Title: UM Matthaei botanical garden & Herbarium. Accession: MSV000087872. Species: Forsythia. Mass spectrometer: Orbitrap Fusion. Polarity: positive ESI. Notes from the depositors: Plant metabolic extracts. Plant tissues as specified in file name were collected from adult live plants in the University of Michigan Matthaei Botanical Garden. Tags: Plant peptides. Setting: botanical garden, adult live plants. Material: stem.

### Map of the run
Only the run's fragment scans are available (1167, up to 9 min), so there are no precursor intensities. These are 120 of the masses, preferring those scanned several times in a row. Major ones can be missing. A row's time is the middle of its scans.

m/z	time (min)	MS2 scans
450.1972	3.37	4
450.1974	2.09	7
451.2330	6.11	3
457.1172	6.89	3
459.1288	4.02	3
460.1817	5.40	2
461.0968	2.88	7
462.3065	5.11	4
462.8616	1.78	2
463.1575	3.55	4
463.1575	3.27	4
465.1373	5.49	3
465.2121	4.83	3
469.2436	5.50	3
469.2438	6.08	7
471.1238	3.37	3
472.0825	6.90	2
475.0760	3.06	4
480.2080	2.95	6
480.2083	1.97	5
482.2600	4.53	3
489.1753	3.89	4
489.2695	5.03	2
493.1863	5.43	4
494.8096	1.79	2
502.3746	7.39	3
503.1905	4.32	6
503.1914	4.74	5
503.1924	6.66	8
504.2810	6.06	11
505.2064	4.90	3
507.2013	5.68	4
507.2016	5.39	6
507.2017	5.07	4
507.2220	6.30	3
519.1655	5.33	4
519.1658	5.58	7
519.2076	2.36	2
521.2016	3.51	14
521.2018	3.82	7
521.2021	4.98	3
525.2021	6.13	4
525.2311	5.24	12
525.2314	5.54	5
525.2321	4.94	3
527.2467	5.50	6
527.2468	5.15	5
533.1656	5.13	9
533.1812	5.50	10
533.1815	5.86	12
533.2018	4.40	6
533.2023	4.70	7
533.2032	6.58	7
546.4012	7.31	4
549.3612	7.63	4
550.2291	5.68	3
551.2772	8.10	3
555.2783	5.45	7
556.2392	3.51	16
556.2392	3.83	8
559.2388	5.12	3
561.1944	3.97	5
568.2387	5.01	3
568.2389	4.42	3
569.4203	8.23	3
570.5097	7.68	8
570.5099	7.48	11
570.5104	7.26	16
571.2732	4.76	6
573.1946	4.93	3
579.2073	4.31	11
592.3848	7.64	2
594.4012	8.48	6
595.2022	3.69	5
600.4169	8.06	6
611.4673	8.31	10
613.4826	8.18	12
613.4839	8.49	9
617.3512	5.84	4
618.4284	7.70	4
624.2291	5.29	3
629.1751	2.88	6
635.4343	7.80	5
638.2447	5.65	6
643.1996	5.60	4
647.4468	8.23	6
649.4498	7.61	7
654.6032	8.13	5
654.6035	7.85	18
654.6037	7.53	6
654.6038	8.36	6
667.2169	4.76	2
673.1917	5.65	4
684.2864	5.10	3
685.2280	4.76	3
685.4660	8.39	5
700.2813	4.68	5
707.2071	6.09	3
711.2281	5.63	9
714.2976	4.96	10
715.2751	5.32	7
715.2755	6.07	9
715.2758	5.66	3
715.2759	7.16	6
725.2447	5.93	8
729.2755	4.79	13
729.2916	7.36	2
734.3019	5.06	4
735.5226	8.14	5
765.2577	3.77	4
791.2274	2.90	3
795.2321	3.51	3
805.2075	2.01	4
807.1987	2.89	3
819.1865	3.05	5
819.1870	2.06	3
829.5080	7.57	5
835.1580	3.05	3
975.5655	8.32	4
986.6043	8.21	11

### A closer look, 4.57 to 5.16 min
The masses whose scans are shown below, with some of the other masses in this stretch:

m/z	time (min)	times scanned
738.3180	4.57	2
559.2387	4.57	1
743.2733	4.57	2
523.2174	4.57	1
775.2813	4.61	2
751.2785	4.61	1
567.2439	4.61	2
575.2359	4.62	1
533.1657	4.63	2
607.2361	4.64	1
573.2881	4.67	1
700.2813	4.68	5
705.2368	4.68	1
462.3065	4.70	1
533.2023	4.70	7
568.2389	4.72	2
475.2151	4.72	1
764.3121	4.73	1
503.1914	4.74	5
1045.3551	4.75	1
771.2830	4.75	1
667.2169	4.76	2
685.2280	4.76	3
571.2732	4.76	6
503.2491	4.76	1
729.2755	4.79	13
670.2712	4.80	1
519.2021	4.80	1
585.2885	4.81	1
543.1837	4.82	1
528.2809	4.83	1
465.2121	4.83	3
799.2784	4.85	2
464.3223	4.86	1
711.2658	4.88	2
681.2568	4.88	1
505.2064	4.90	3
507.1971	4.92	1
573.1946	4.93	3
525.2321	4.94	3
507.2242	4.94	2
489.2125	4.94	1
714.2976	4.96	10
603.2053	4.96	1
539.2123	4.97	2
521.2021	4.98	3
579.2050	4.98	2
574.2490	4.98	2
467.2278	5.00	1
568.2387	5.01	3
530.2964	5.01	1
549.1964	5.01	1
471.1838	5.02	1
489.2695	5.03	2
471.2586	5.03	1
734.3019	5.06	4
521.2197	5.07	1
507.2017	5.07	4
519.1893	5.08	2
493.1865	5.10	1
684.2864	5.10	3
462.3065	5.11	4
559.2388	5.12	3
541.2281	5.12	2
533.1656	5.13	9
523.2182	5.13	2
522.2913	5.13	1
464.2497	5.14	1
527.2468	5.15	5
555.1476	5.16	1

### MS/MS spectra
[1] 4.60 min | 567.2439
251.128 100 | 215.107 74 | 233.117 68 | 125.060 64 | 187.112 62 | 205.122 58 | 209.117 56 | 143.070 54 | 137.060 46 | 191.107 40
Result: C28H39O12+; most likely C28H38O12 as [M+H]+. No structure assigned.
Peak formulas, by exact mass: 125.060 C7H9O2+; 137.060 C8H9O2+; 143.070 C7H11O3+; 187.112 C13H15O+; 191.107 C12H15O2+; 205.122 C13H17O2+; 209.117 C12H17O3+; 215.107 C14H15O2+; 233.117 C14H17O3+; 251.128 C14H19O4+

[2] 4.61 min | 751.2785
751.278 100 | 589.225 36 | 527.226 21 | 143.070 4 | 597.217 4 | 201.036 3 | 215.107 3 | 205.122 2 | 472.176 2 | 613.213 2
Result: C34H48NaO17+; most likely C34H48O17 as [M+Na]+. No structure assigned.
Peak formulas, by exact mass: 143.070 C7H11O3+; 205.122 C13H17O2+; 215.107 C14H15O2+; 589.225 C28H38NaO12+; 751.278 precursor

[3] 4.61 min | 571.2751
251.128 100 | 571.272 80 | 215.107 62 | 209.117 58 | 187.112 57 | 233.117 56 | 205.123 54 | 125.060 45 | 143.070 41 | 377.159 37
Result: The ion is C28H43O12+.
Peak formulas, by exact mass: 125.060 C7H9O2+; 143.070 C7H11O3+; 187.112 C13H15O+; 205.123 C13H17O2+; 209.117 C12H17O3+; 215.107 C14H15O2+; 233.117 C14H17O3+; 251.128 C14H19O4+; 377.159 C20H25O7+; 571.272 precursor

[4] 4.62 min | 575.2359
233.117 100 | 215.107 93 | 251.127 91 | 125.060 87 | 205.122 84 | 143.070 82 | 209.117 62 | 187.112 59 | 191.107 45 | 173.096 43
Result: The ion is C26H39O14+.
Peak formulas, by exact mass: 125.060 C7H9O2+; 143.070 C7H11O3+; 173.096 C12H13O+; 187.112 C13H15O+; 191.107 C12H15O2+; 205.122 C13H17O2+; 209.117 C12H17O3+; 215.107 C14H15O2+; 233.117 C14H17O3+; 251.127 C14H19O4+

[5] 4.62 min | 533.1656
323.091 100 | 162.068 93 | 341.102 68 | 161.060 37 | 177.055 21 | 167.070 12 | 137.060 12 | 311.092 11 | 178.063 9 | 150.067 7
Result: C26H29O12+; most likely C26H28O12 as [M+H]+. No structure assigned.
Peak formulas, by exact mass: 137.060 C8H9O2+; 161.060 C10H9O2+; 162.068 C10H10O2+•; 167.070 C9H11O3+; 177.055 C10H9O3+; 311.092 C18H15O5+; 323.091 C19H15O5+; 341.102 C19H17O6+

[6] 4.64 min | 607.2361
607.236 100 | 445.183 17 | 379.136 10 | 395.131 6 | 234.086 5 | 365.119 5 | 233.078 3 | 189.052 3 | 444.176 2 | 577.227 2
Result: [M+Na]+ of C28H40O13; a weak lead is COc1cc(CCCO)cc(OC)c1OC(CO)Cc1cc(OC)c(OC2OC(CO)C(O)C(O)C2O)c(OC)c1 or something close to it. Class: Lignan glycosides.
Peak formulas, by exact mass: 189.052 C9H10NaO3+; 233.078 C11H14NaO4+; 234.086 C11H15NaO4+•; 365.119 C16H22NaO8+; 379.136 C17H24NaO8+; 395.131 C17H24NaO9+; 444.176 C22H29NaO8+•; 445.183 C22H30NaO8+; 577.227 C27H38NaO12+ (loss of CH2O); 607.236 precursor

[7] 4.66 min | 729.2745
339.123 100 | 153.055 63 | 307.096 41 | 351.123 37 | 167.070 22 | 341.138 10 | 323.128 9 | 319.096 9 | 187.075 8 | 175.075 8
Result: The ion is C37H45O15+.
Peak formulas, by exact mass: 153.055 C8H9O3+; 167.070 C9H11O3+; 175.075 C11H11O2+; 187.075 C12H11O2+; 307.096 C19H15O4+; 319.096 C20H15O4+; 323.128 C20H19O4+; 339.123 C20H19O5+; 341.138 C20H21O5+; 351.123 C21H19O5+

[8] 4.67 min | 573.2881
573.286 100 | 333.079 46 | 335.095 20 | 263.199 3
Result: C26H46NaO12+; most likely C26H46O12 as [M+Na]+. No structure assigned.
Peak formulas, by exact mass: 263.199 C15H28NaO2+; 333.079 C11H18NaO10+; 335.095 C11H20NaO10+; 573.286 precursor

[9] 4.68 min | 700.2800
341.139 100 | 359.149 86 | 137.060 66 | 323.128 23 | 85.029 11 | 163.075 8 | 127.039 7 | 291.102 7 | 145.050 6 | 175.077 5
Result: [M+NH4]+ of C32H42O16; a weak lead is Matairesinol 4'-O-beta-gentiobioside, COc1cc(CC2COC(=O)C2Cc2ccc(OC3OC(COC4OC(CO)C(O)C(O)C4O)C(O)C(O)C3O)c(OC)c2)ccc1O or something close to it. Class: Lignan glycosides.
Peak formulas, by exact mass: 85.029 C4H5O2+; 127.039 C6H7O3+; 137.060 C8H9O2+; 145.050 C6H9O4+; 163.075 C10H11O2+; 291.102 C19H15O3+; 323.128 C20H19O4+; 341.139 C20H21O5+; 359.149 C20H23O6+
Candidates for C32H42O16 [M+NH4]+, with the chance of each: Matairesinol 4'-O-beta-gentiobioside, COc1cc(CC2COC(=O)C2Cc2ccc(OC3OC(COC4OC(CO)C(O)C(O)C4O)C(O)C(O)C3O)c(OC)c2)ccc1O 0.18; COc1cc(CC2COC(=O)C2Cc2ccc(OC3OC(CO)C(O)C(O)C3O)c(OC)c2)ccc1OC1OC(CO)C(O)C(O)C1O 0.05; something else 0.77

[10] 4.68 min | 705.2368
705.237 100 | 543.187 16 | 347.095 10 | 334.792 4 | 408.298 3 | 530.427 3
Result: Appears at about the same time as scan 9, and together they fit one molecule, C32H42O16, as [M+NH4]+ there and [M+Na]+ here. The ion is then C32H42NaO16+.
Peak formulas, by exact mass: 347.095 C12H20NaO10+; 705.237 precursor
Candidates for C32H42O16 [M+Na]+, with the chance of each: Matairesinol 4'-O-beta-gentiobioside, COc1cc(CC2COC(=O)C2Cc2ccc(OC3OC(COC4OC(CO)C(O)C(O)C4O)C(O)C(O)C3O)c(OC)c2)ccc1O 0.37; COc1ccc(C2COC(=O)C2Cc2ccc(OC3OC(COC4OC(CO)C(O)C(O)C4O)C(O)C(O)C3O)c(OC)c2)cc1OC 0.21; COc1cc(CC2COC(=O)C2Cc2ccc(OC3OC(CO)C(O)C(O)C3O)c(OC)c2)ccc1OC1OC(CO)C(O)C(O)C1O 0.05; COc1cc(CC2C(=O)OCC2Cc2ccc(OC3OC(COC4OC(CO)C(O)C(O)C4O)C(O)C(O)C3O)c(OC)c2)ccc1O 0.04; something else 0.33

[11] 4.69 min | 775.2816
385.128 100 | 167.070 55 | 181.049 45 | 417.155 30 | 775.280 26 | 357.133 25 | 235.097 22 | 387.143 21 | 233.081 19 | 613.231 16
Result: The ion is C38H47O17+. Class: Lignan glycosides.
Peak formulas, by exact mass: 167.070 C9H11O3+; 181.049 C9H9O4+; 233.081 C13H13O4+; 235.097 C13H15O4+; 357.133 C20H21O6+; 385.128 C21H21O7+; 387.143 C21H23O7+; 417.155 C22H25O8+; 775.280 precursor

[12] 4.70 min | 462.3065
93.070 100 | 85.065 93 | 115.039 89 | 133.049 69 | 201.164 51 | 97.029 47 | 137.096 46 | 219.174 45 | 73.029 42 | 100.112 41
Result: The ion is C23H44NO8+. A better scan would help confirm this.
Peak formulas, by exact mass: 73.029 C3H5O2+; 85.065 C5H9O+; 93.070 C7H9+; 97.029 C5H5O2+; 115.039 C5H7O3+; 133.049 C5H9O4+; 137.096 C9H13O+; 201.164 C15H21+; 219.174 C15H23O+

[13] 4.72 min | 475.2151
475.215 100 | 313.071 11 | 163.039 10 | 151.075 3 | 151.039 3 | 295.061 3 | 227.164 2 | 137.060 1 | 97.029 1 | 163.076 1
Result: Best ion formula, uncertain: C22H35O11+. A better scan would help confirm this.
Peak formulas, by exact mass: 97.029 C5H5O2+; 137.060 C8H9O2+; 151.039 C8H7O3+; 151.075 C9H11O2+; 163.039 C9H7O3+; 163.076 C10H11O2+; 227.164 C13H23O3+; 475.215 precursor

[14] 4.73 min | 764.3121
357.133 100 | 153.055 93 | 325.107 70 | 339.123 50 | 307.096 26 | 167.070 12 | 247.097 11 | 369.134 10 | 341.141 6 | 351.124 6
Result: [M+NH4]+ of C37H46O16; a weak lead is COc1cc(C(O)C(CO)Oc2c(OC)cc(C3Oc4c(OC)cc(C=CCO)cc4C3COC3OC(CO)C(O)C(O)C3O)cc2OC)ccc1O or something close to it. Class: 2-arylbenzofuran flavonoids.
Peak formulas, by exact mass: 153.055 C8H9O3+; 167.070 C9H11O3+; 247.097 C14H15O4+; 307.096 C19H15O4+; 325.107 C19H17O5+; 339.123 C20H19O5+; 351.124 C21H19O5+; 357.133 C20H21O6+; 369.134 C21H21O6+
Candidates for C37H46O16 [M+NH4]+, with the chance of each: COc1cc(C(O)C(CO)Oc2c(OC)cc(C3Oc4c(OC)cc(C=CCO)cc4C3COC3OC(CO)C(O)C(O)C3O)cc2OC)ccc1O 0.13; COc1cc(C(O)C(CO)Oc2c(OC)cc(C3Oc4c(OC)cc(C=CCO)cc4C3CO)cc2OC)ccc1OC1OC(CO)C(O)C(O)C1O (in silico) 0.03; something else 0.84

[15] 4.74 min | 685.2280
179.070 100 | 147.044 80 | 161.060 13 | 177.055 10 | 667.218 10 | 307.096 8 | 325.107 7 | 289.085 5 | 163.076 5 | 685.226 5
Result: Best ion formula, uncertain: C38H37O12+.
Peak formulas, by exact mass: 147.044 C9H7O2+; 161.060 C10H9O2+; 163.076 C10H11O2+; 177.055 C10H9O3+; 179.070 C10H11O3+; 289.085 C19H13O3+; 307.096 C19H15O4+; 325.107 C19H17O5+; 667.218 C38H35O11+ (loss of H2O); 685.226 precursor
Candidates for C19H18O6 [2M+H]+, with the chance of each: Luzonidial B, C=C(C=O)C1CC(OC(=O)C=Cc2ccc(O)cc2)C(CO)=C1C=O 0.10; something else 0.90

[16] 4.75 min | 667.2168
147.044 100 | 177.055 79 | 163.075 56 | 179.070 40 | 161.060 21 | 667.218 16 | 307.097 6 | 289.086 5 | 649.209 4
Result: Best ion formula, uncertain: C38H35O11+. This ion alone may not settle the call.
Peak formulas, by exact mass: 147.044 C9H7O2+; 161.060 C10H9O2+; 163.075 C10H11O2+; 177.055 C10H9O3+; 179.070 C10H11O3+; 289.086 C19H13O3+; 307.097 C19H15O4+; 649.209 C38H33O10+ (loss of H2O); 667.218 precursor

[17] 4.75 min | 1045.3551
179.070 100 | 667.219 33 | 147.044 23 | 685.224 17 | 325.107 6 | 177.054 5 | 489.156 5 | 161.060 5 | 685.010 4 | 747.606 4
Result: Best ion formula, uncertain: C50H61O24+.
Peak formulas, by exact mass: 147.044 C9H7O2+; 161.060 C10H9O2+; 177.054 C10H9O3+; 179.070 C10H11O3+; 325.107 C19H17O5+; 489.156 C28H25O8+; 667.219 C38H35O11+

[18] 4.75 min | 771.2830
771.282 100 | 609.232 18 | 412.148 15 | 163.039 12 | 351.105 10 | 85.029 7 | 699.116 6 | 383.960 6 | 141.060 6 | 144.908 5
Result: C37H48NaO16+; most likely C37H48O16 as [M+Na]+. No structure assigned. A better scan would help confirm this.
Peak formulas, by exact mass: 85.029 C4H5O2+; 163.039 C9H7O3+; 351.105 C15H20NaO8+; 609.232 C31H38NaO11+; 771.282 precursor
Candidates for C37H48O16 [M+Na]+, with the chance of each: COc1cc(C(O)C(CO)Oc2c(OC)cc(C3Oc4c(OC)cc(CCCO)cc4C3CO)cc2OC)ccc1OC1OC(CO)C(O)C(O)C1O (in silico) 0.11; COc1cc(CC2COC(c3cc(OC)c(OC(CO)C(O)c4ccc(OC5OC(CO)C(O)C(O)C5O)c(OC)c4)c(OC)c3)C2CO)ccc1O (in silico) 0.06; something else 0.83

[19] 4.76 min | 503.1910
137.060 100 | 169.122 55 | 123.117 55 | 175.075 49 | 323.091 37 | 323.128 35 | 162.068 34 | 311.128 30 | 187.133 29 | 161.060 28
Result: Best ion formula, uncertain: C26H31O10+.
Peak formulas, by exact mass: 123.117 C9H15+; 137.060 C8H9O2+; 161.060 C10H9O2+; 162.068 C10H10O2+•; 169.122 C10H17O2+; 175.075 C11H11O2+; 187.133 C10H19O3+; 311.128 C19H19O4+; 323.091 C19H15O5+; 323.128 C20H19O4+

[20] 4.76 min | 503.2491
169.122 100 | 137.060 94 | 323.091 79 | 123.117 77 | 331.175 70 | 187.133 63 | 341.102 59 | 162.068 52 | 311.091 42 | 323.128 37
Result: C24H39O11+; most likely C24H38O11 as [M+H]+. No structure assigned.
Peak formulas, by exact mass: 123.117 C9H15+; 137.060 C8H9O2+; 162.068 C10H10O2+•; 169.122 C10H17O2+; 187.133 C10H19O3+; 331.175 C16H27O7+

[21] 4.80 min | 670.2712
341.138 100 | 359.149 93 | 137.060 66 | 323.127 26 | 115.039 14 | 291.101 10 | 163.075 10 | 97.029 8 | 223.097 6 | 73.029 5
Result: [M+NH4]+ of C31H40O15; a weak lead is Matairesinol 4'-[apiosyl-(1->2)-glucoside], COc1cc(CC2C(=O)OCC2Cc2ccc(OC3OC(CO)C(O)C(O)C3OC3OCC(O)(CO)C3O)c(OC)c2)ccc1O or something close to it. Class: Lignan glycosides.
Peak formulas, by exact mass: 73.029 C3H5O2+; 97.029 C5H5O2+; 115.039 C5H7O3+; 137.060 C8H9O2+; 163.075 C10H11O2+; 223.097 C12H15O4+; 291.101 C19H15O3+; 323.127 C20H19O4+; 341.138 C20H21O5+; 359.149 C20H23O6+

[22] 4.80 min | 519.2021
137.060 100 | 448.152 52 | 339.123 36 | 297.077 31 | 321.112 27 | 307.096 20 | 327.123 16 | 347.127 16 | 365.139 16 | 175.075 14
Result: The ion is C30H31O8+.
Peak formulas, by exact mass: 137.060 C8H9O2+; 175.075 C11H11O2+; 297.077 C17H13O5+; 307.096 C19H15O4+; 321.112 C20H17O4+; 327.123 C19H19O5+; 339.123 C20H19O5+; 347.127 C22H19O4+; 365.139 C22H21O5+; 448.152 C26H24O7+•

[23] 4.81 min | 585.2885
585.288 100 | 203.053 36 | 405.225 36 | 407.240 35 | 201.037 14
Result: C27H46NaO12+; most likely C27H46O12 as [M+Na]+. No structure assigned. Class: Prenol lipids.
Peak formulas, by exact mass: 201.037 C6H10NaO6+; 203.053 C6H12NaO6+; 405.225 C21H34NaO6+; 407.240 C21H36NaO6+; 585.288 precursor

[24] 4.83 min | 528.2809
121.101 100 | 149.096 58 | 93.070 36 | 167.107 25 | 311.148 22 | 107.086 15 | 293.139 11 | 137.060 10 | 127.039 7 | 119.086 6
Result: C26H42NO10+; most likely C26H38O10 as [M+NH4]+. No structure assigned.
Peak formulas, by exact mass: 93.070 C7H9+; 107.086 C8H11+; 119.086 C9H11+; 121.101 C9H13+; 127.039 C6H7O3+; 137.060 C8H9O2+; 149.096 C10H13O+; 167.107 C10H15O2+; 293.139 C16H21O5+; 311.148 C16H23O6+

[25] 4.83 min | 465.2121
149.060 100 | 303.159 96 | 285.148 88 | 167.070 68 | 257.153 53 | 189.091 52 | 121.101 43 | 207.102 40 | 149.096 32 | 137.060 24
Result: The ion is C24H33O9+.
Peak formulas, by exact mass: 121.101 C9H13+; 137.060 C8H9O2+; 149.060 C9H9O2+; 149.096 C10H13O+; 167.070 C9H11O3+; 189.091 C12H13O2+; 207.102 C12H15O3+; 257.153 C17H21O2+; 285.148 C18H21O3+; 303.159 C18H23O4+

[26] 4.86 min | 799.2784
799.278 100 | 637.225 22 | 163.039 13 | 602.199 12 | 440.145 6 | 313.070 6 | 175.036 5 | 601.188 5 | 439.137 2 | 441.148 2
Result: C38H48NaO17+; most likely C38H48O17 as [M+Na]+. No structure assigned. Class: Lignan glycosides.
Peak formulas, by exact mass: 163.039 C9H7O3+; 175.036 C8H8NaO3+; 313.070 C17H13O6+; 601.188 C28H34NaO13+; 637.225 C32H38NaO12+; 799.278 precursor

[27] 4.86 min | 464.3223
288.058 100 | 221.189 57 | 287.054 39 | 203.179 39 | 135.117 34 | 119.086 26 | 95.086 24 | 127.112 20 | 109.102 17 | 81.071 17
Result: Best ion formula, uncertain: C23H46NO8+.
Peak formulas, by exact mass: 81.071 C6H9+; 95.086 C7H11+; 109.102 C8H13+; 119.086 C9H11+; 127.112 C8H15O+; 135.117 C10H15+; 203.179 C15H23+; 221.189 C15H25O+

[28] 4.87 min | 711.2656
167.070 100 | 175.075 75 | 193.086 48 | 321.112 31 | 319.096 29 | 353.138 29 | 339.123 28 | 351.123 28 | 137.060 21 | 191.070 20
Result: Best ion formula, uncertain: C37H43O14+.
Peak formulas, by exact mass: 137.060 C8H9O2+; 167.070 C9H11O3+; 175.075 C11H11O2+; 191.070 C11H11O3+; 193.086 C11H13O3+; 319.096 C20H15O4+; 321.112 C20H17O4+; 339.123 C20H19O5+; 351.123 C21H19O5+; 353.138 C21H21O5+

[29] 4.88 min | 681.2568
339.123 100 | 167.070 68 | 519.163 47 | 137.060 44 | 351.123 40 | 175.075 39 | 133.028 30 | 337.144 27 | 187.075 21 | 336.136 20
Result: Best ion formula, uncertain: C36H41O13+.
Peak formulas, by exact mass: 133.028 C8H5O2+; 137.060 C8H9O2+; 167.070 C9H11O3+; 175.075 C11H11O2+; 187.075 C12H11O2+; 336.136 C21H20O4+•; 337.144 C21H21O4+; 339.123 C20H19O5+; 351.123 C21H19O5+; 519.163 C29H27O9+

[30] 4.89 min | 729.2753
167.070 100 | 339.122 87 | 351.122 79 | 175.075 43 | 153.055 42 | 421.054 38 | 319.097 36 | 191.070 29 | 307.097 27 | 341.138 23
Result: Appears at about the same time as scan 14, and the two masses fit one molecule, C37H46O16, as [M+NH4]+ there and [M+H-H2O]+ here. The ion is then C37H45O15+.
Peak formulas, by exact mass: 153.055 C8H9O3+; 167.070 C9H11O3+; 175.075 C11H11O2+; 191.070 C11H11O3+; 307.097 C19H15O4+; 319.097 C20H15O4+; 339.122 C20H19O5+; 341.138 C20H21O5+; 351.122 C21H19O5+; 421.054 C22H13O9+

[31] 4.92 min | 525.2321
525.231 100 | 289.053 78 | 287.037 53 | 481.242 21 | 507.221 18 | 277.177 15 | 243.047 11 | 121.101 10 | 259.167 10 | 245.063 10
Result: C24H38NaO11+; most likely C24H38O11 as [M+Na]+. No structure assigned.
Peak formulas, by exact mass: 121.101 C9H13+; 243.047 C8H12NaO7+; 245.063 C8H14NaO7+; 259.167 C15H24NaO2+; 277.177 C15H26NaO3+; 287.037 C9H12NaO9+; 289.053 C9H14NaO9+; 481.242 C23H38NaO9+ (loss of CO2); 507.221 C24H36NaO10+ (loss of H2O); 525.231 precursor

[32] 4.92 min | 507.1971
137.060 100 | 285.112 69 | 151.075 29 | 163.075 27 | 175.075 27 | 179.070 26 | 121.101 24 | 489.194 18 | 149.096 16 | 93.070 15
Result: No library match. Candidate ion formulas, none certain: C24H31N2O10+, score 0.18. Fragments with one fitting formula: 121.101 C9H13+, 93.070 C7H9+.

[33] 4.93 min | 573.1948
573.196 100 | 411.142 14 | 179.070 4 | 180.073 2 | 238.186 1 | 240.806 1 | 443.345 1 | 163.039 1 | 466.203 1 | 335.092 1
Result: Best ion formula, uncertain: C27H34NaO12+.
Peak formulas, by exact mass: 163.039 C9H7O3+; 179.070 C10H11O3+; 411.142 C21H24NaO7+; 573.196 precursor

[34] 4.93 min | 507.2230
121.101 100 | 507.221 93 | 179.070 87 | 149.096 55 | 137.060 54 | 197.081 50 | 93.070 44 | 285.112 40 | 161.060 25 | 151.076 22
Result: The ion is C26H35O10+.
Peak formulas, by exact mass: 93.070 C7H9+; 121.101 C9H13+; 137.060 C8H9O2+; 149.096 C10H13O+; 151.076 C9H11O2+; 161.060 C10H9O2+; 179.070 C10H11O3+; 197.081 C10H13O4+; 285.112 C17H17O4+; 507.221 precursor

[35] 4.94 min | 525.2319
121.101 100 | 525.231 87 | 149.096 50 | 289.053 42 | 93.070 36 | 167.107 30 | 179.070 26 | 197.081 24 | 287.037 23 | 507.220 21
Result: The ion is C26H37O11+.
Peak formulas, by exact mass: 93.070 C7H9+; 121.101 C9H13+; 149.096 C10H13O+; 167.107 C10H15O2+; 179.070 C10H11O3+; 197.081 C10H13O4+; 525.231 precursor

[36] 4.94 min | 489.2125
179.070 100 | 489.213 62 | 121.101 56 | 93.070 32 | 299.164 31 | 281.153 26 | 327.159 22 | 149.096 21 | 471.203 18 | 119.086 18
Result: The ion is C26H33O9+.
Peak formulas, by exact mass: 93.070 C7H9+; 119.086 C9H11+; 121.101 C9H13+; 149.096 C10H13O+; 179.070 C10H11O3+; 281.153 C19H21O2+; 299.164 C19H23O3+; 327.159 C20H23O4+; 471.203 C26H31O8+ (loss of H2O); 489.213 precursor

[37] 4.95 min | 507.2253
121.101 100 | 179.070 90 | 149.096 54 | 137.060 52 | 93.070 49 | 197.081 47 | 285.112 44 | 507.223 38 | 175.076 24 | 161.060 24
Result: The ion is C26H35O10+.
Peak formulas, by exact mass: 93.070 C7H9+; 121.101 C9H13+; 137.060 C8H9O2+; 149.096 C10H13O+; 161.060 C10H9O2+; 175.076 C11H11O2+; 179.070 C10H11O3+; 197.081 C10H13O4+; 285.112 C17H17O4+; 507.223 precursor

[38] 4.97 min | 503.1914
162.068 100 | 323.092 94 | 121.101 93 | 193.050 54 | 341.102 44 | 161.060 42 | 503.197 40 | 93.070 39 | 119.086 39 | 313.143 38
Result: Best ion formula, uncertain: C26H31O10+.
Peak formulas, by exact mass: 93.070 C7H9+; 119.086 C9H11+; 121.101 C9H13+; 161.060 C10H9O2+; 162.068 C10H10O2+•; 193.050 C10H9O4+; 313.143 C19H21O4+; 323.092 C19H15O5+; 341.102 C19H17O6+; 503.197 precursor

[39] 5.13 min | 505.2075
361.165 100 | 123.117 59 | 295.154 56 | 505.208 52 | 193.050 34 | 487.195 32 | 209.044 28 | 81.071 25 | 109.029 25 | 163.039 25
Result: The ion is C26H33O10+.
Peak formulas, by exact mass: 81.071 C6H9+; 109.029 C6H5O2+; 123.117 C9H15+; 163.039 C9H7O3+; 193.050 C10H9O4+; 209.044 C10H9O5+; 295.154 C16H23O5+; 361.165 C20H25O6+; 487.195 C26H31O9+ (loss of H2O); 505.208 precursor

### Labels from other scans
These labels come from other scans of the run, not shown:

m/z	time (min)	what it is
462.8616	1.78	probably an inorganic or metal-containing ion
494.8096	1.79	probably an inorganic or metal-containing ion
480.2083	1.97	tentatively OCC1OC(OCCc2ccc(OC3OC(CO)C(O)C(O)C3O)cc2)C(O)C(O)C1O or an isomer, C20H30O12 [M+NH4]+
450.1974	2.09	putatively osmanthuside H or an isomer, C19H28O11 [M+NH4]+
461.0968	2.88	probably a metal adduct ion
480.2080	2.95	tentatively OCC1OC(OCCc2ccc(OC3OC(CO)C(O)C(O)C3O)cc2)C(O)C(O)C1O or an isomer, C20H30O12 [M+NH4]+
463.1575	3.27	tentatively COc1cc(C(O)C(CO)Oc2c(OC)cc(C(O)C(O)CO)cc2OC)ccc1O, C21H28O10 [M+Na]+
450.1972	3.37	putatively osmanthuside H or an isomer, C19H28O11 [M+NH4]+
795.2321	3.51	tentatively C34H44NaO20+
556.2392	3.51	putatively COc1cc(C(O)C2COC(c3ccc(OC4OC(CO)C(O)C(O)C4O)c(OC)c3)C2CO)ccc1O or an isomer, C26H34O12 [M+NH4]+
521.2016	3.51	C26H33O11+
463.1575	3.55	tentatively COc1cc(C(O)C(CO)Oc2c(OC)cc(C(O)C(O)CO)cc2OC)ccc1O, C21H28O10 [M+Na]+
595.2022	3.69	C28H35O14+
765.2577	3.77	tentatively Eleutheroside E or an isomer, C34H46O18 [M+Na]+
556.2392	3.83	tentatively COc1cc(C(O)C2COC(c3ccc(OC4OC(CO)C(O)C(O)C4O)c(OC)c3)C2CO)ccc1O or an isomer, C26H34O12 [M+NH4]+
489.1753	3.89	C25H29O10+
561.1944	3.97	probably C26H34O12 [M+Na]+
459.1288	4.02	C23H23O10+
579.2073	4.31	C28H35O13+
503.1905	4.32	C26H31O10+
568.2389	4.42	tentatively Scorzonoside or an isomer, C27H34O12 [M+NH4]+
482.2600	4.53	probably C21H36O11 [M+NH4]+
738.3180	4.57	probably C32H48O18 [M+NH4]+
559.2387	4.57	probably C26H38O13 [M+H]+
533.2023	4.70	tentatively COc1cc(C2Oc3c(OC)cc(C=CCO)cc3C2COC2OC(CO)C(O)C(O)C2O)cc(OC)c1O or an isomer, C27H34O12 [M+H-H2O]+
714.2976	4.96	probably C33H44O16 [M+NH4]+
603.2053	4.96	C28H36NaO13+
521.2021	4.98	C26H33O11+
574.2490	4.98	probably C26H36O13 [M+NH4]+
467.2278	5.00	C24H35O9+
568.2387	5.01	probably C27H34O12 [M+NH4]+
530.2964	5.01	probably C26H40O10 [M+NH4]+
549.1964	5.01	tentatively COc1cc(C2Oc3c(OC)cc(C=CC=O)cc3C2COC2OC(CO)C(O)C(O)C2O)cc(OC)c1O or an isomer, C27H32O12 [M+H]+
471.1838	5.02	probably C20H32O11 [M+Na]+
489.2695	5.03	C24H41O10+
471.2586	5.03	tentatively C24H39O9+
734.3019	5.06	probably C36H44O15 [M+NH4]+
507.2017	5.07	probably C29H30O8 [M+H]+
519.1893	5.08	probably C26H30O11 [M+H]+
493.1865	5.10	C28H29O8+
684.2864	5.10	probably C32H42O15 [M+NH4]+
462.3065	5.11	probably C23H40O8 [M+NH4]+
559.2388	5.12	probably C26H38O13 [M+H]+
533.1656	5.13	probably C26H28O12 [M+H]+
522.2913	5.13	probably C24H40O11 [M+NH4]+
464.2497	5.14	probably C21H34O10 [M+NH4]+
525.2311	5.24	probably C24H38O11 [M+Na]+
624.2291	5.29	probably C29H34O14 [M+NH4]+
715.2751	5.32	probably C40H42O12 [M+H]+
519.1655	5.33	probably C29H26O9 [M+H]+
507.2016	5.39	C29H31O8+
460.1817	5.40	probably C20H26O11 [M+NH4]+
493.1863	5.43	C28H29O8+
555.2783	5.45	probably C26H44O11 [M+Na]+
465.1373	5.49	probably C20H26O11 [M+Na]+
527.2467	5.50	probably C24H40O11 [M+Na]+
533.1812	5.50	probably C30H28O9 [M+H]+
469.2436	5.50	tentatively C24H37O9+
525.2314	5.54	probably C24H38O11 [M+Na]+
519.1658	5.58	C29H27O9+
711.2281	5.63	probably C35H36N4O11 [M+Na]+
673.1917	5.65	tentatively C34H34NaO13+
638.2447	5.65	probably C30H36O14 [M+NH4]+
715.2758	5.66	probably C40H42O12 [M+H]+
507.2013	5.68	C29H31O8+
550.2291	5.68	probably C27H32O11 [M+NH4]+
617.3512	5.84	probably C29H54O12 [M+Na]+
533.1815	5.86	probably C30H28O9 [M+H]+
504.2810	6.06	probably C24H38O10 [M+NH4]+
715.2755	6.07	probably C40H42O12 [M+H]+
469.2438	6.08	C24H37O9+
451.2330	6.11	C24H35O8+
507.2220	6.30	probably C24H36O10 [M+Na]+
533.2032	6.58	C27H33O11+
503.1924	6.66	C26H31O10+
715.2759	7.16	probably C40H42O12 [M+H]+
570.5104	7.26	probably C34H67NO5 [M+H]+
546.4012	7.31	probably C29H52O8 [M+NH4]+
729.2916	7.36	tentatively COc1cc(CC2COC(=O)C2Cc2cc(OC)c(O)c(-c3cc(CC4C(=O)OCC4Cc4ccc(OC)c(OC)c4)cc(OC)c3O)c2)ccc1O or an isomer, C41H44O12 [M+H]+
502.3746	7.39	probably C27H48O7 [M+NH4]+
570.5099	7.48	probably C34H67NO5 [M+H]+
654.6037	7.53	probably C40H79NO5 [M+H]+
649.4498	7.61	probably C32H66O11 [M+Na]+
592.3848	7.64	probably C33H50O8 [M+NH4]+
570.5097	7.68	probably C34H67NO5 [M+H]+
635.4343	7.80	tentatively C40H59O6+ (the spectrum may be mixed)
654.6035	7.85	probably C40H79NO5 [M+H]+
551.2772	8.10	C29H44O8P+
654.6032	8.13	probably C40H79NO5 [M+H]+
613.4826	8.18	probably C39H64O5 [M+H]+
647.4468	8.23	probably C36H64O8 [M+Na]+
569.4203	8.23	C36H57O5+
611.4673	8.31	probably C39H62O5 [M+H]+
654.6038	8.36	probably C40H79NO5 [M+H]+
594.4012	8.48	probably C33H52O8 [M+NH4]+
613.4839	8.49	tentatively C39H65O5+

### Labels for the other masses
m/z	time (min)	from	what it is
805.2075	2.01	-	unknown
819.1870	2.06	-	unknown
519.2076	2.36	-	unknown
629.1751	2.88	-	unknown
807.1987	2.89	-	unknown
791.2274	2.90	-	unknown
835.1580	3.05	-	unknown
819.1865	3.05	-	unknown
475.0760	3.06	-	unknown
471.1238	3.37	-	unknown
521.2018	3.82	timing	probably [M+H-H2O]+ of the molecule that gives 556.2392 (C26H34O12)
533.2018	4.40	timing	probably [M+H-H2O]+ of the molecule that gives 568.2389 (tentatively Scorzonoside or an isomer)
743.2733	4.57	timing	probably [M+Na]+ of the molecule that gives 738.3180 (C32H48O18)
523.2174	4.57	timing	probably [M+H-2H2O]+ of the molecule that gives 559.2387 (C26H38O13)
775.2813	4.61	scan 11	C38H47O17+
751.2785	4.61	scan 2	probably C34H48O17 [M+Na]+
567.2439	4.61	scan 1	probably C28H38O12 [M+H]+
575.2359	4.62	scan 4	C26H39O14+
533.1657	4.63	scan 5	probably C26H28O12 [M+H]+
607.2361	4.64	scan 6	tentatively COc1cc(CCCO)cc(OC)c1OC(CO)Cc1cc(OC)c(OC2OC(CO)C(O)C(O)C2O)c(OC)c1 or an isomer, C28H40O13 [M+Na]+
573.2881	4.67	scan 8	probably C26H46O12 [M+Na]+
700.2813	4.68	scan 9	tentatively Matairesinol 4'-O-beta-gentiobioside or an isomer, C32H42O16 [M+NH4]+
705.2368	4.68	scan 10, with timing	probably [M+Na]+ of the molecule that gives 700.2813 (tentatively Matairesinol 4'-O-beta-gentiobioside or an isomer)
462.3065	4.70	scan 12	probably C23H44NO8+
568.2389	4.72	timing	probably [M+NH4]+ of the molecule that gives 533.2023 (C27H34O12)
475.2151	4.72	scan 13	tentatively C22H35O11+
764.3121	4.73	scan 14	tentatively COc1cc(C(O)C(CO)Oc2c(OC)cc(C3Oc4c(OC)cc(C=CCO)cc4C3COC3OC(CO)C(O)C(O)C3O)cc2OC)ccc1O or an isomer, C37H46O16 [M+NH4]+
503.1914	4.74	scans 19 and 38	tentatively C26H31O10+
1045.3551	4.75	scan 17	tentatively C50H61O24+
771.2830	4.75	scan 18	probably C37H48O16 [M+Na]+
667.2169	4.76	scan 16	tentatively C38H35O11+
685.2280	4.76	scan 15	tentatively C38H37O12+
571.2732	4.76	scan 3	C28H43O12+
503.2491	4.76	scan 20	probably C24H38O11 [M+H]+
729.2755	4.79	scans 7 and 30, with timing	probably [M+H-H2O]+ of the molecule that gives 764.3121 (C37H46O16)
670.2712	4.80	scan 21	tentatively Matairesinol 4'-[apiosyl-(1->2)-glucoside] or an isomer, C31H40O15 [M+NH4]+
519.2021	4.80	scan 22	C30H31O8+
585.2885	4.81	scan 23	probably C27H46O12 [M+Na]+
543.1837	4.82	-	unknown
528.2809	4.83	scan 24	probably C26H38O10 [M+NH4]+
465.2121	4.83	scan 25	C24H33O9+
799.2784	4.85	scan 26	probably C38H48O17 [M+Na]+
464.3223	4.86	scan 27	tentatively C23H46NO8+
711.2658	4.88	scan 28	tentatively C37H43O14+
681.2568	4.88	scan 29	tentatively C36H41O13+
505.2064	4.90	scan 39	C26H33O10+
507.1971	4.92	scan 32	unknown
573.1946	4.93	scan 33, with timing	probably [M+Na]+ of the molecule that gives 568.2387 (C27H34O12)
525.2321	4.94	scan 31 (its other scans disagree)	probably C24H38O11 [M+Na]+
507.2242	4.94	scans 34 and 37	C26H35O10+
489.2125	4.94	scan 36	C26H33O9+
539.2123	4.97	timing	probably [M+H-H2O]+ of the molecule that gives 574.2490 (C26H36O13)
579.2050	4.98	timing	probably [M+Na]+ of the molecule that gives 574.2490 (C26H36O13)
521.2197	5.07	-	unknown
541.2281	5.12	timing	probably [M+H-H2O]+ of the molecule that gives 559.2388 (C26H38O13)
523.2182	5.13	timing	probably [M+H-2H2O]+ of the molecule that gives 559.2388 (C26H38O13)
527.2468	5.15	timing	probably [M+Na]+ of the molecule that gives 522.2913 (C24H40O11)
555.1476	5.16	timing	probably [M+Na]+ of the molecule that gives 533.1656 (C26H28O12)
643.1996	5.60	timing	probably [M+Na]+ of the molecule that gives 638.2447 (C30H36O14)
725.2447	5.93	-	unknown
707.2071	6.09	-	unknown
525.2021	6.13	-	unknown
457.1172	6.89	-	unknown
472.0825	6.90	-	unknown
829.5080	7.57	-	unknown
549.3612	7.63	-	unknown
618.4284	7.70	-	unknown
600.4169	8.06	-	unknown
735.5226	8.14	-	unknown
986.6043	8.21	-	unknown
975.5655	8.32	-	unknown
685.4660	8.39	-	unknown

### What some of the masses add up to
- At 3.83 min, 2 masses probably come from one molecule, tentatively COc1cc(C(O)C2COC(c3ccc(OC4OC(CO)C(O)C(O)C4O)c(OC)c3)C2CO)ccc1O or an isomer (C26H34O12): 556.2392 [M+NH4]+ and 521.2018 [M+H-H2O]+.
- At 4.42 min, 2 masses probably come from one molecule, tentatively Scorzonoside or an isomer (C27H34O12): 568.2389 [M+NH4]+ and 533.2018 [M+H-H2O]+.
- At 4.57 min, 2 masses probably come from one molecule, C32H48O18: 738.3180 [M+NH4]+ and 743.2733 [M+Na]+.
- At 4.57 min, 2 masses probably come from one molecule, C26H38O13: 559.2387 [M+H]+ and 523.2174 [M+H-2H2O]+.
- At 4.68 min, 2 masses probably come from one molecule, tentatively Matairesinol 4'-O-beta-gentiobioside or an isomer (C32H42O16): 700.2813 [M+NH4]+ and 705.2368 [M+Na]+.
- At 4.70 min, 2 masses probably come from one molecule, tentatively COc1cc(C2Oc3c(OC)cc(C=CCO)cc3C2COC2OC(CO)C(O)C(O)C2O)cc(OC)c1O or an isomer (C27H34O12): 533.2023 [M+H-H2O]+ and 568.2389 [M+NH4]+.
- At 4.73 min, 2 masses probably come from one molecule, tentatively COc1cc(C(O)C(CO)Oc2c(OC)cc(C3Oc4c(OC)cc(C=CCO)cc4C3COC3OC(CO)C(O)C(O)C3O)cc2OC)ccc1O or an isomer (C37H46O16): 764.3121 [M+NH4]+ and 729.2755 [M+H-H2O]+.
- At 4.98 min, 3 masses probably come from one molecule, C26H36O13: 574.2490 [M+NH4]+, 579.2050 [M+Na]+ and 539.2123 [M+H-H2O]+.
- At 5.01 min, 2 masses probably come from one molecule, C27H34O12: 568.2387 [M+NH4]+ and 573.1946 [M+Na]+.
- At 5.12 min, 3 masses probably come from one molecule, C26H38O13: 559.2388 [M+H]+, 541.2281 [M+H-H2O]+ and 523.2182 [M+H-2H2O]+.
- At 5.13 min, 2 masses probably come from one molecule, C26H28O12: 533.1656 [M+H]+ and 555.1476 [M+Na]+.
- At 5.13 min, 2 masses probably come from one molecule, C24H40O11: 522.2913 [M+NH4]+ and 527.2468 [M+Na]+.
- At 5.65 min, 2 masses probably come from one molecule, C30H36O14: 638.2447 [M+NH4]+ and 643.1996 [M+Na]+.